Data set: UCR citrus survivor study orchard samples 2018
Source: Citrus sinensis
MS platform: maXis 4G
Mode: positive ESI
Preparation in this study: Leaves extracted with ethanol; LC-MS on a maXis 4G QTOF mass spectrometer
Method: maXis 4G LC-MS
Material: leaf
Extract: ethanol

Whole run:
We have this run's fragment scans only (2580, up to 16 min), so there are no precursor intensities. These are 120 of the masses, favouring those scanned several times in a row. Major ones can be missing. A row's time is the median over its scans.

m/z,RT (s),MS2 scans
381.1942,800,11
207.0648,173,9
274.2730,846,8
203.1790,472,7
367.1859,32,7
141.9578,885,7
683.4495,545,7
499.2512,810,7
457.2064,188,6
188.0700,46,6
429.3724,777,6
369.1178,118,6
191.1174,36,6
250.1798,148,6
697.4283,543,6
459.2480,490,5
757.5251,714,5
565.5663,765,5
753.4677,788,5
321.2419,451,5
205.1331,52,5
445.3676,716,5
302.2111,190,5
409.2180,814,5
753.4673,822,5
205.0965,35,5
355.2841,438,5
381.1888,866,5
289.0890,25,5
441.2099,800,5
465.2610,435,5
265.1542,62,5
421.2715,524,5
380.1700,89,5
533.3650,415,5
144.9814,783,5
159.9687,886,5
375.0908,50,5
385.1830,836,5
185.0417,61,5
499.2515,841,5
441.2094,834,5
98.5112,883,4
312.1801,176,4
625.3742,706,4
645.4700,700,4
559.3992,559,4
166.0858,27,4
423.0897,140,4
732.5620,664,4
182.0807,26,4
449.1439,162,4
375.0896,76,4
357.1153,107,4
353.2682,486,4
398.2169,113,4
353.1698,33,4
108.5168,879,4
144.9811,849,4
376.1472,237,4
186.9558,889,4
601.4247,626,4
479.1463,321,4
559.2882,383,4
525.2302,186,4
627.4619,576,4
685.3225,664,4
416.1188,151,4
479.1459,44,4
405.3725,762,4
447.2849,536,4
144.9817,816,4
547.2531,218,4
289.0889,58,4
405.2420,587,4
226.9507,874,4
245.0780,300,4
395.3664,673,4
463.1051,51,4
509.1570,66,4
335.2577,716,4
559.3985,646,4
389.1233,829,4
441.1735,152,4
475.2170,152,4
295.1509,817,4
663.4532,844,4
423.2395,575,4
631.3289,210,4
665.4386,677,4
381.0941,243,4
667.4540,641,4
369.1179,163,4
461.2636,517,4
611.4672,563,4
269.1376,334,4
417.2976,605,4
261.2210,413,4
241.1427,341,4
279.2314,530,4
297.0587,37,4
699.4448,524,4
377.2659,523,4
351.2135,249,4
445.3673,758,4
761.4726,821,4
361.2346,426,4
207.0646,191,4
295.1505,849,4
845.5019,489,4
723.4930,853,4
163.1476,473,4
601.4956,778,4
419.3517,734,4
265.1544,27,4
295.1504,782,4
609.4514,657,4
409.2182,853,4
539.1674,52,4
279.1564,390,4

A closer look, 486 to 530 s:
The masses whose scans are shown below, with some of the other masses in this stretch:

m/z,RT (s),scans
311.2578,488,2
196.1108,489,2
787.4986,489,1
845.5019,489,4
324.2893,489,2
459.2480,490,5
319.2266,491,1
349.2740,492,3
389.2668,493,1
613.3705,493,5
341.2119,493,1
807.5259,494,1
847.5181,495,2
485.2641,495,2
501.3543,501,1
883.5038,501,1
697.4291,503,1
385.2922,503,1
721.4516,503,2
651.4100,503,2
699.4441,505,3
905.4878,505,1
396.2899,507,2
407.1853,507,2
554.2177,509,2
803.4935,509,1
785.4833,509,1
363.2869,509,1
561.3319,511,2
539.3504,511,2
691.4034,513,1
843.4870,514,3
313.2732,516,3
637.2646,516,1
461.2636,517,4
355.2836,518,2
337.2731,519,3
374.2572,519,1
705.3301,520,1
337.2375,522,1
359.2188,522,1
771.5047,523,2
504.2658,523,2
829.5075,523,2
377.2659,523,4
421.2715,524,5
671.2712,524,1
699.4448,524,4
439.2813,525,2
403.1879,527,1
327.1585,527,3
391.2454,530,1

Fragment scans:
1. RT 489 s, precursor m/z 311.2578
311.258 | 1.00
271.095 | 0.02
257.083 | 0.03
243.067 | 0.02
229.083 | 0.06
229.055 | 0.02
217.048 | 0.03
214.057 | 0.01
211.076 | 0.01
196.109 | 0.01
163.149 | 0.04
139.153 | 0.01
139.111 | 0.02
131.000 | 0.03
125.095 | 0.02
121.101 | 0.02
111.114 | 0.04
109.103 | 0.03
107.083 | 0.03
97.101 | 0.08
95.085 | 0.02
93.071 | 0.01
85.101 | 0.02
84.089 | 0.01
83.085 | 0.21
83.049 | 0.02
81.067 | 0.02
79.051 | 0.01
The ion is C19H35O3+.
Annotated peaks: 311.258 = precursor | 139.111 = C9H15O+ | 125.095 = C8H13O+ | 121.101 = C9H13+ | 97.101 = C7H13+ | 95.085 = C7H11+ | 85.101 = C6H13+ | 83.085 = C6H11+ | 83.049 = C5H7O+

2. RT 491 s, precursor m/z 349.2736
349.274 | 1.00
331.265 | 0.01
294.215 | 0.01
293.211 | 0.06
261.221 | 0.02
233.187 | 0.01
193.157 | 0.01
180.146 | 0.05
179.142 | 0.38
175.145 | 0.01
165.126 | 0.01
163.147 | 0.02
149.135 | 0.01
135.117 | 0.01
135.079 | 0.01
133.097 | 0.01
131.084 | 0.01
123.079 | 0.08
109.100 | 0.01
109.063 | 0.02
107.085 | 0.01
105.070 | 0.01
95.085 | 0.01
The ion is C22H37O3+.
Annotated peaks: 349.274 = precursor | 293.211 = C18H29O3+ (C4H8 lost) | 261.221 = C18H29O+ (C4H8O2 lost) | 179.142 = C12H19O+ | 123.079 = C8H11O+

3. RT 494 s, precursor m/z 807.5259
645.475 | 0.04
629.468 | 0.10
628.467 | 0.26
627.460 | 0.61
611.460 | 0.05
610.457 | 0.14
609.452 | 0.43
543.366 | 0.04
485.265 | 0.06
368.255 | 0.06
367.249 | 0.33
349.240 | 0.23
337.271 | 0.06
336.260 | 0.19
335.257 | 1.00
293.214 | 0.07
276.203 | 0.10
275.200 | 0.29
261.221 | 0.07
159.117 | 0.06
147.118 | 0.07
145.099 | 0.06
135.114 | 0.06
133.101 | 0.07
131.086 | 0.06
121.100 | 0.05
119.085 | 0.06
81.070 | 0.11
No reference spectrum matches. Formula: undetermined. Neutral losses: C6H12O6 to 627.460. By mass alone: 159.117 C12H15+, 133.101 C10H13+, 131.086 C10H11+, 119.085 C9H11+, 81.070 C6H9+.

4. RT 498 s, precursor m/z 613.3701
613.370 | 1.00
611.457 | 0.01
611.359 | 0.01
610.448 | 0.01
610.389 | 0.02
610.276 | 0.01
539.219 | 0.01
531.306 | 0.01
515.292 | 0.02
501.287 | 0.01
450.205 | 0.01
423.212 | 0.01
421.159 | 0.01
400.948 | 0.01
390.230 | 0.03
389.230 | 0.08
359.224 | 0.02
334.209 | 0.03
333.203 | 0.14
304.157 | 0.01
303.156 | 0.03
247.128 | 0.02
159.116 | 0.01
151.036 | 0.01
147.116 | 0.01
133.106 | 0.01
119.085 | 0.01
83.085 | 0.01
The ion is C34H54NaO8+.
Annotated peaks: 613.370 = precursor | 423.212 = C24H32NaO5+ | 159.116 = C12H15+ | 151.036 = C6H8NaO3+ | 147.116 = C11H15+ | 119.085 = C9H11+ | 83.085 = C6H11+

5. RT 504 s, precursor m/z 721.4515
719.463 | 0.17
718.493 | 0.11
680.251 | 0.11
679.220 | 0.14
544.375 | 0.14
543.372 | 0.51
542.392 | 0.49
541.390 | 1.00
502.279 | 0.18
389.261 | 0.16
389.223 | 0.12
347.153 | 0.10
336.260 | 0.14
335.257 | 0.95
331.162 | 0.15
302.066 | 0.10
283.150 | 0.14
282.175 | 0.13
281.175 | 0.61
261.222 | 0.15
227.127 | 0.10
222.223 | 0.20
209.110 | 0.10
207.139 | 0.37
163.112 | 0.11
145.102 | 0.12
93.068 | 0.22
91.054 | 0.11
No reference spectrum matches. Formula: undetermined. Neutral losses: C6H12O6 to 541.390. By mass alone: 91.054 C7H7+.

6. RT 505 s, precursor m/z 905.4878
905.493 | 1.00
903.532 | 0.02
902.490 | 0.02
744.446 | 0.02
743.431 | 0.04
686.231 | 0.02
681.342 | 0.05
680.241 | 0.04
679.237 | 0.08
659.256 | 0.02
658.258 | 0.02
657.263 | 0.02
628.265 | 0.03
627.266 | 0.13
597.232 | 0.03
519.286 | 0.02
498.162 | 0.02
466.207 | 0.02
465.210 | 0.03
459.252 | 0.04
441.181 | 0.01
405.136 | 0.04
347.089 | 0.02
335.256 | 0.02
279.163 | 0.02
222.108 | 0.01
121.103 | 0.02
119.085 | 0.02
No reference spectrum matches. Formula: undetermined. Neutral losses: C6H10O5 to 743.431. By mass alone: 119.085 C9H11+.

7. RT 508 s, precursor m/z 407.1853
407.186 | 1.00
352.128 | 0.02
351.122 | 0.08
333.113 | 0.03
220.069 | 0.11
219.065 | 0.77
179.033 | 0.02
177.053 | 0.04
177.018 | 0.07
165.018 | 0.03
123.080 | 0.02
Likely formula C25H26O5 ([M+H]+, ion C25H27O5+).
Annotated peaks: 407.186 = precursor | 351.122 = C21H19O5+ (C4H8 lost) | 219.065 = C12H11O4+ | 177.053 = C10H9O3+ | 177.018 = C9H5O4+
Candidates for C25H26O5 [M+H]+, with the chance of each: 8% CC(C)=CCc1cccc(C2CC(=O)c3c(O)cc4c(c3O2)C=CC(C)(C)O4)c1O | 5% CC(C)=CCc1cc(C2CC(=O)c3c(O)cc4c(c3O2)C=CC(C)(C)O4)ccc1O | 87% something else

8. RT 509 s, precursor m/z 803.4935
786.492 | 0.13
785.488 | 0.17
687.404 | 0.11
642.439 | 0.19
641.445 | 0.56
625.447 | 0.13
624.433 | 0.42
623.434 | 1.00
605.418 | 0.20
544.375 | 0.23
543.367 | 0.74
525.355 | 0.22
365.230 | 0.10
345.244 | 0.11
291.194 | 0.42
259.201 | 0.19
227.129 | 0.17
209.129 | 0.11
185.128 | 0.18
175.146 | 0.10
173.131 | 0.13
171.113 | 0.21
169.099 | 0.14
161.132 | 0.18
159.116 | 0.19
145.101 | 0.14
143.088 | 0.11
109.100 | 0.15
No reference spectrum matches. Formula: undetermined. By mass alone: 173.131 C13H17+, 161.132 C12H17+, 159.116 C12H15+, 145.101 C11H13+.

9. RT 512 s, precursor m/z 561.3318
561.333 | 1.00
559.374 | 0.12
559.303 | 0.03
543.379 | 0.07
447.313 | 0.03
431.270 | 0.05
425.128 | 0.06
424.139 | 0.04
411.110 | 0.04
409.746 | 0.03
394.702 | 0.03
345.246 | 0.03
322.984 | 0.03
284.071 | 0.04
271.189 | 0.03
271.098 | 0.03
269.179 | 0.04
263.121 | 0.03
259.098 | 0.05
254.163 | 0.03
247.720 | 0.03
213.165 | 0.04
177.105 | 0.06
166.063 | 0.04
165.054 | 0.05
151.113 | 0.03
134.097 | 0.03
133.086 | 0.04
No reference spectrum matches. Formula: undetermined. By mass alone: 134.097 C9H12N+, 133.086 C6H13O3+. Commonly read as 133.086 (polyethylene glycol unit), though other structures fit.

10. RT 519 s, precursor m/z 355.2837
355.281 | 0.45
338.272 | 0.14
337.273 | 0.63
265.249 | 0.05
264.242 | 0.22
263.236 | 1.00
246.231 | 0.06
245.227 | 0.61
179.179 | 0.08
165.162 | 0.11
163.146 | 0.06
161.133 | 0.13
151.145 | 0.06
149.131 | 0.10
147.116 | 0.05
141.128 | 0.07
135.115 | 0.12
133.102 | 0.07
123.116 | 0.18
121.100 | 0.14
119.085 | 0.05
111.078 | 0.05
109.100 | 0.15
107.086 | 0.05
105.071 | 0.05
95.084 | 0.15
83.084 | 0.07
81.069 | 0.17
C21H38O4, seen as [M+H]+: MG 18:2. Double-bond position and branching are not determined. (monoacylglycerol).
Annotated peaks: 355.281 = precursor | 337.273 = C21H37O3+ (H2O lost) | 263.236 = C18H31O+ (C3H8O3 lost) | 179.179 = C13H23+ | 161.133 = C12H17+ | 149.131 = C11H17+ | 147.116 = C11H15+ | 141.128 = C9H17O+ | 123.116 = C9H15+ | 121.100 = C9H13+ | 119.085 = C9H11+ | 109.100 = C8H13+ | 107.086 = C8H11+ | 95.084 = C7H11+ | 81.069 = C6H9+

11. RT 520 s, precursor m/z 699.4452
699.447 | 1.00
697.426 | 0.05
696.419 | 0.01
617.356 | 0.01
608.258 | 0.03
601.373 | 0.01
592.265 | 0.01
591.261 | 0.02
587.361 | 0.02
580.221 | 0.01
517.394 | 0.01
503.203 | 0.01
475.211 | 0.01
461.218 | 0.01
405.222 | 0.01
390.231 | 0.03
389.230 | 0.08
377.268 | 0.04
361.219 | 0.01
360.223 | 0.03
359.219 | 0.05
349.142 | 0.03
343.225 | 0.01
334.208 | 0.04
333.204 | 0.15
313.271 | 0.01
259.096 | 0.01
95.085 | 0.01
Tentative composition C41H63O9+.
Annotated peaks: 699.447 = precursor | 601.373 = C35H53O8+ (C6H10O lost) | 389.230 = C23H33O5+ | 377.268 = C23H37O4+ | 361.219 = C18H33O7+ | 359.219 = C22H31O4+ | 349.142 = C22H21O4+ | 343.225 = C22H31O3+ | 333.204 = C20H29O4+ | 313.271 = C19H37O3+ | 259.096 = C15H15O4+ | 95.085 = C7H11+

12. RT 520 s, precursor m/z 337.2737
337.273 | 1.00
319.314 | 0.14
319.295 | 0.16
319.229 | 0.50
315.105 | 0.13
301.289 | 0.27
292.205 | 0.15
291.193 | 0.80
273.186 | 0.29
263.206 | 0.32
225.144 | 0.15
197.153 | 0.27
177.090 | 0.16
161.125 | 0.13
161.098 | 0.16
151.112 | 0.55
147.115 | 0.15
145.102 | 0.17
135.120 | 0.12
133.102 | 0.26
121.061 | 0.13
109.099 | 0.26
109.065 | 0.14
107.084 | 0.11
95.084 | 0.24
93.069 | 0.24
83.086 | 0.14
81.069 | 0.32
Elutes with scan 10, and together they fit one molecule, C21H38O4, as [M+H]+ there and [M+H-H2O]+ here. That would make the ion C21H37O3+.

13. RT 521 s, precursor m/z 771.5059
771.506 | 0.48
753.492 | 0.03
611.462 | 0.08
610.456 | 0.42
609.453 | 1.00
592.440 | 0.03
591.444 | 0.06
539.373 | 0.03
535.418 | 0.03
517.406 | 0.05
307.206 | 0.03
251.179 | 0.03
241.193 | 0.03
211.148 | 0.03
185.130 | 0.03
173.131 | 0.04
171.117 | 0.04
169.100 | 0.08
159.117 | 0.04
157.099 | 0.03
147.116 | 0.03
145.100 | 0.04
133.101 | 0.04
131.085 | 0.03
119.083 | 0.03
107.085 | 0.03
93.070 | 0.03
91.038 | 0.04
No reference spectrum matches. Formula: undetermined. Neutral losses: C6H10O5 to 609.453. By mass alone: 169.100 C13H13+.

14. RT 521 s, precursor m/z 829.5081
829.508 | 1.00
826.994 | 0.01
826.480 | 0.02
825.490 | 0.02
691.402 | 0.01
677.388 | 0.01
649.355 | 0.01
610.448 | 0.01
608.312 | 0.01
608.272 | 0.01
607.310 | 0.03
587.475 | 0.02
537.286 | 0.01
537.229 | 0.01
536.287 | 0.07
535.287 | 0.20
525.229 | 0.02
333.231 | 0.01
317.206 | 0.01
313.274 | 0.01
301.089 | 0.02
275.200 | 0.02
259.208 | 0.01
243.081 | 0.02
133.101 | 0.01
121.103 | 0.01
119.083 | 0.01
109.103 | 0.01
Tentative composition C45H74NaO12+. A better scan would help confirm this.
Annotated peaks: 829.508 = precursor | 607.310 = C32H47O11+ | 587.475 = C39H64NaO2+ | 317.206 = C18H30NaO3+ | 275.200 = C18H27O2+ | 133.101 = C10H13+

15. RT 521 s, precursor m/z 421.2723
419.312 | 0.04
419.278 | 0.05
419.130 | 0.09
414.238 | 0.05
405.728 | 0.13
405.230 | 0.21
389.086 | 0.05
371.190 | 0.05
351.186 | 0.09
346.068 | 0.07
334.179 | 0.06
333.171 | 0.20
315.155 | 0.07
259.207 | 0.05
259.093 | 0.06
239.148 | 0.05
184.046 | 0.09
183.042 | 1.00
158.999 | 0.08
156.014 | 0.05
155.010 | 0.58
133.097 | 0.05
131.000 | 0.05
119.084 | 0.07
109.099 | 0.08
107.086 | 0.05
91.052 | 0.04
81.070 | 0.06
Tentative composition C21H42O6P+. A better scan would help confirm this.
Annotated peaks: 183.042 = C5H12O5P+ | 155.010 = C3H8O5P+ | 119.084 = C9H11+ | 81.070 = C6H9+
Candidates for C21H41O6P [M+H]+, with the chance of each: 15% CCCCCCCCCCCCCCCC(=O)OC=CCOP(=O)(O)OCC | 9% CCCCCCCC=CCCCCCCCCC1OCC(COP(=O)(O)O)O1 | 8% CPA(18:0/0:0), CCCCCCCCCCCCCCCCCC(=O)OCC1COP(=O)(O)O1 | 5% CCCCCCCCC=CCCCCCCCC1OCC(COP(=O)(O)O)O1 | 63% something else

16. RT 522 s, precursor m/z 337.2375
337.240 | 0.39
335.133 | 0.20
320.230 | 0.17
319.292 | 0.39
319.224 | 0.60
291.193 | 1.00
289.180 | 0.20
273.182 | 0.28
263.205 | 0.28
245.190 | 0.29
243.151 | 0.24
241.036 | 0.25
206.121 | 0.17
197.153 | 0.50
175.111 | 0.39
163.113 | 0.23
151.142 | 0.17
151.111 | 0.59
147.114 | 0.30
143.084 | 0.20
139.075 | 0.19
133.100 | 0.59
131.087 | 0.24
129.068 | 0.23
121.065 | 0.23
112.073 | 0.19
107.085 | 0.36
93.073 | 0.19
The ion is C20H33O4+.

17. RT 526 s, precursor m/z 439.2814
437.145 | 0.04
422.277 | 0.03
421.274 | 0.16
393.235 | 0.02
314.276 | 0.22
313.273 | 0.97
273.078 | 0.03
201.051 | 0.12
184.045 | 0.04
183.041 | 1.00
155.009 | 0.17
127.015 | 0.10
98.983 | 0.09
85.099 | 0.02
Tentatively CCCCCCCCCCCCCCCC(=O)OCC(O)COP(=O)(O)OCC or a related isomer (C21H43O7P, [M+H]+). Likely class: Glycerophospholipids.
Annotated peaks: 313.273 = C19H37O3+ | 201.051 = C5H14O6P+ | 183.041 = C5H12O5P+ | 155.009 = C3H8O5P+ | 127.015 = C2H8O4P+ | 98.983 = H4O4P+

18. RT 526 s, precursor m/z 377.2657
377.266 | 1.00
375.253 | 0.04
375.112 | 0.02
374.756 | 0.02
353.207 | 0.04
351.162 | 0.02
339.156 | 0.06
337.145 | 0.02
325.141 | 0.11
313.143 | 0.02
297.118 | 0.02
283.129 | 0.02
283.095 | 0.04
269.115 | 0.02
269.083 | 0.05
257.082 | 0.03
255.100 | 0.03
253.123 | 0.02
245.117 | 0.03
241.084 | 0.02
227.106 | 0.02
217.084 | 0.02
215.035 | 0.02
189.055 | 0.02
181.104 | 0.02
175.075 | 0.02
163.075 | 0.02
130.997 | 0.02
Appears at about the same time as scan 10, and the two masses fit one molecule, C21H38O4, as [M+H]+ there and [M+Na]+ here. The ion is then C21H38NaO4+.

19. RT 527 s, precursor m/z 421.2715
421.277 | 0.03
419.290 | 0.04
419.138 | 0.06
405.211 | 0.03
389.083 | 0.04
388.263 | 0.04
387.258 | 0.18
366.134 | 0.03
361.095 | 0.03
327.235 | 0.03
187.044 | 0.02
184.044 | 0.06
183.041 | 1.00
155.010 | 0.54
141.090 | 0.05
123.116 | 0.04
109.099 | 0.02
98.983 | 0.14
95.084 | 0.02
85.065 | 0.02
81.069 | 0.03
Appears at about the same time as scan 17, and the two masses fit one molecule, C21H43O7P, as [M+H]+ there and [M+H-H2O]+ here. That would make the ion C21H42O6P+.
Annotated peaks: 183.041 = C5H12O5P+ | 155.010 = C3H8O5P+ | 141.090 = C8H13O2+ | 98.983 = H4O4P+
Candidates for C21H41O6P [M+H]+, with the chance of each: 15% CCCCCCCCCCCCCCCC(=O)OC=CCOP(=O)(O)OCC | 9% CCCCCCCC=CCCCCCCCCC1OCC(COP(=O)(O)O)O1 | 8% CPA(18:0/0:0), CCCCCCCCCCCCCCCCCC(=O)OCC1COP(=O)(O)O1 | 5% CCCCCCCCC=CCCCCCCCC1OCC(COP(=O)(O)O)O1 | 63% something else

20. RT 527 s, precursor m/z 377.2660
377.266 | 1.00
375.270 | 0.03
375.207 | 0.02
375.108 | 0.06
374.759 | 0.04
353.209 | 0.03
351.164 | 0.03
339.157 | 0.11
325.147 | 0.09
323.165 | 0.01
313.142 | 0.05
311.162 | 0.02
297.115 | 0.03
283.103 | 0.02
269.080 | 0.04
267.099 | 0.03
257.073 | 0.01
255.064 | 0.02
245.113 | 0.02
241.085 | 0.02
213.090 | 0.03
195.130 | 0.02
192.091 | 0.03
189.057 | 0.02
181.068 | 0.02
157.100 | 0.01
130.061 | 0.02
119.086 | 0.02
Comes out with scan 10, and together they fit one molecule, C21H38O4, as [M+H]+ there and [M+Na]+ here. The ion is then C21H38NaO4+.

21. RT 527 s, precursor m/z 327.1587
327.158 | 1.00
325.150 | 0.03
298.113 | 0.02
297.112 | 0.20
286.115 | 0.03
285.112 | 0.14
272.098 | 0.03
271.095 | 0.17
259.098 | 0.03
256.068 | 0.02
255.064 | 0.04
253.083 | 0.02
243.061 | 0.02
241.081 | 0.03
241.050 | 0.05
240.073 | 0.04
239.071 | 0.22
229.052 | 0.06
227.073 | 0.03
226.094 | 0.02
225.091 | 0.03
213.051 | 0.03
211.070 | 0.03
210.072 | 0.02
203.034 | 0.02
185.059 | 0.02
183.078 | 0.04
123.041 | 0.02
The ion is C20H23O4+. A better scan would help confirm this.

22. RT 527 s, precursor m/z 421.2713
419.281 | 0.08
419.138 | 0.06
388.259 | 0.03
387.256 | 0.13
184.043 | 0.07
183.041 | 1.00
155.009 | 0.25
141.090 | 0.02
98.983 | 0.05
Appears at about the same time as scan 17, and the two masses fit one molecule, C21H43O7P, as [M+H]+ there and [M+H-H2O]+ here. The ion is then C21H42O6P+.
Annotated peaks: 183.041 = C5H12O5P+ | 155.009 = C3H8O5P+
Candidates for C21H41O6P [M+H]+, with the chance of each: 15% CCCCCCCCCCCCCCCC(=O)OC=CCOP(=O)(O)OCC | 9% CCCCCCCC=CCCCCCCCCC1OCC(COP(=O)(O)O)O1 | 8% CPA(18:0/0:0), CCCCCCCCCCCCCCCCCC(=O)OCC1COP(=O)(O)O1 | 5% CCCCCCCCC=CCCCCCCCC1OCC(COP(=O)(O)O)O1 | 63% something else

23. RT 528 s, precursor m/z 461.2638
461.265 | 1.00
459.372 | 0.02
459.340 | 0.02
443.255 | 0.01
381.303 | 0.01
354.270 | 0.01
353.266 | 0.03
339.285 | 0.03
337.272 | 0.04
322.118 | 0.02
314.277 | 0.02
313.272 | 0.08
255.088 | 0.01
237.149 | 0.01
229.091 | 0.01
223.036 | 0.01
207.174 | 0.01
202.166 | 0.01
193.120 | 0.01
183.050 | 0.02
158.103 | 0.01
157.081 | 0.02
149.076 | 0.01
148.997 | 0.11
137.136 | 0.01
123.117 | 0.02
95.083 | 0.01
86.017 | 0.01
Tentative composition C21H43NaO7P+. A better scan would help confirm this.
Annotated peaks: 461.265 = precursor | 339.285 = C19H40NaO3+ | 313.272 = C19H37O3+ | 207.174 = C14H23O+ | 193.120 = C12H17O2+ | 148.997 = C2H7NaO4P+ | 123.117 = C9H15+

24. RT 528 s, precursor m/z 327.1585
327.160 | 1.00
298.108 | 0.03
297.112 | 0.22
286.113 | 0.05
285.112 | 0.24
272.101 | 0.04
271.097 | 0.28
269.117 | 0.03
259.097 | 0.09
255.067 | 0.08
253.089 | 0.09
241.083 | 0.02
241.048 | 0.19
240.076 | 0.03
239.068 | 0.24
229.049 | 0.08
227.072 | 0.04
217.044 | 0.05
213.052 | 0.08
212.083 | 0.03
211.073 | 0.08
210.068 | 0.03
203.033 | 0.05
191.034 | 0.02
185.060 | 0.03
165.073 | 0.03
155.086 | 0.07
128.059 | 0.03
The ion is C20H23O4+. A better scan would help confirm this.

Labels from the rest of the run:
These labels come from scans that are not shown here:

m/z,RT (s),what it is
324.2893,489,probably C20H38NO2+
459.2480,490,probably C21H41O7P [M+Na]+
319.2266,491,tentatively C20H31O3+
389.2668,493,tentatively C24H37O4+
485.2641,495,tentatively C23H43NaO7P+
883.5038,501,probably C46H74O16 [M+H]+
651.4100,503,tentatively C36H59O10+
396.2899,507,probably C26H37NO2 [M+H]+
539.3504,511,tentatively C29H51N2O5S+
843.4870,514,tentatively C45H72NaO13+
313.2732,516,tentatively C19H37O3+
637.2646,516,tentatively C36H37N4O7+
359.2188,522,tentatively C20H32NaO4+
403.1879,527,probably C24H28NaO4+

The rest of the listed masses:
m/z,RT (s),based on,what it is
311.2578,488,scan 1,C19H35O3+
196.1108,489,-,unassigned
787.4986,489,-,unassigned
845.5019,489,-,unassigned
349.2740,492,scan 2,C22H37O3+
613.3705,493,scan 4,C34H54NaO8+
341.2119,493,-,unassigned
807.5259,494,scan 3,unassigned
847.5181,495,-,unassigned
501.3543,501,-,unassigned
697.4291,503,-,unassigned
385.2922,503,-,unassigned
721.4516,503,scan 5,unassigned
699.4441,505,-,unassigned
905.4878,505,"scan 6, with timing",probably [M+Na]+ of the molecule that gives 883.5038 (C46H74O16)
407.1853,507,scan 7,probably C25H26O5 [M+H]+
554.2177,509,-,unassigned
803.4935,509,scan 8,unassigned
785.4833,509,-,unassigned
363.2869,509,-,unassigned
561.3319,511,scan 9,unassigned
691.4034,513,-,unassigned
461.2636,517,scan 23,tentatively C21H43NaO7P+
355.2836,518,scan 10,"putatively MG 18:2, C21H38O4 [M+H]+"
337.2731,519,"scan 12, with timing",probably [M+H-H2O]+ of the molecule that gives 355.2836 (putatively MG 18:2)
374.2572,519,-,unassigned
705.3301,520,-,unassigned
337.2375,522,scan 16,probably C20H33O4+
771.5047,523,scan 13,unassigned
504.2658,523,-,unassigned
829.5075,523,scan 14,tentatively C45H74NaO12+
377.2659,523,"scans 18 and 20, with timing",probably [M+Na]+ of the molecule that gives 355.2836 (putatively MG 18:2)
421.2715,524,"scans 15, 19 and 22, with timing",probably [M+H-H2O]+ of the molecule that gives 439.2813 (tentatively CCCCCCCCCCCCCCCC(=O)OCC(O)COP(=O)(O)OCC or an isomer)
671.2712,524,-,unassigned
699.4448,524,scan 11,tentatively C41H63O9+
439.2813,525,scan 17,"tentatively CCCCCCCCCCCCCCCC(=O)OCC(O)COP(=O)(O)OCC or an isomer, C21H43O7P [M+H]+"
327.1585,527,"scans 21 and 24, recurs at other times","probably C20H23O4+ (perhaps background, or a peak's tail)"
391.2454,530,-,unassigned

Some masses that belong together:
- At 501 s, 2 masses probably come from one molecule, C46H74O16: 883.5038 [M+H]+ and 905.4878 [M+Na]+.
- At 518 s, 3 masses probably come from one molecule, putatively MG 18:2 (C21H38O4): 355.2836 [M+H]+, 377.2659 [M+Na]+ and 337.2731 [M+H-H2O]+.
- At 525 s, 2 masses probably come from one molecule, tentatively CCCCCCCCCCCCCCCC(=O)OCC(O)COP(=O)(O)OCC or an isomer (C21H43O7P): 439.2813 [M+H]+ and 421.2715 [M+H-H2O]+.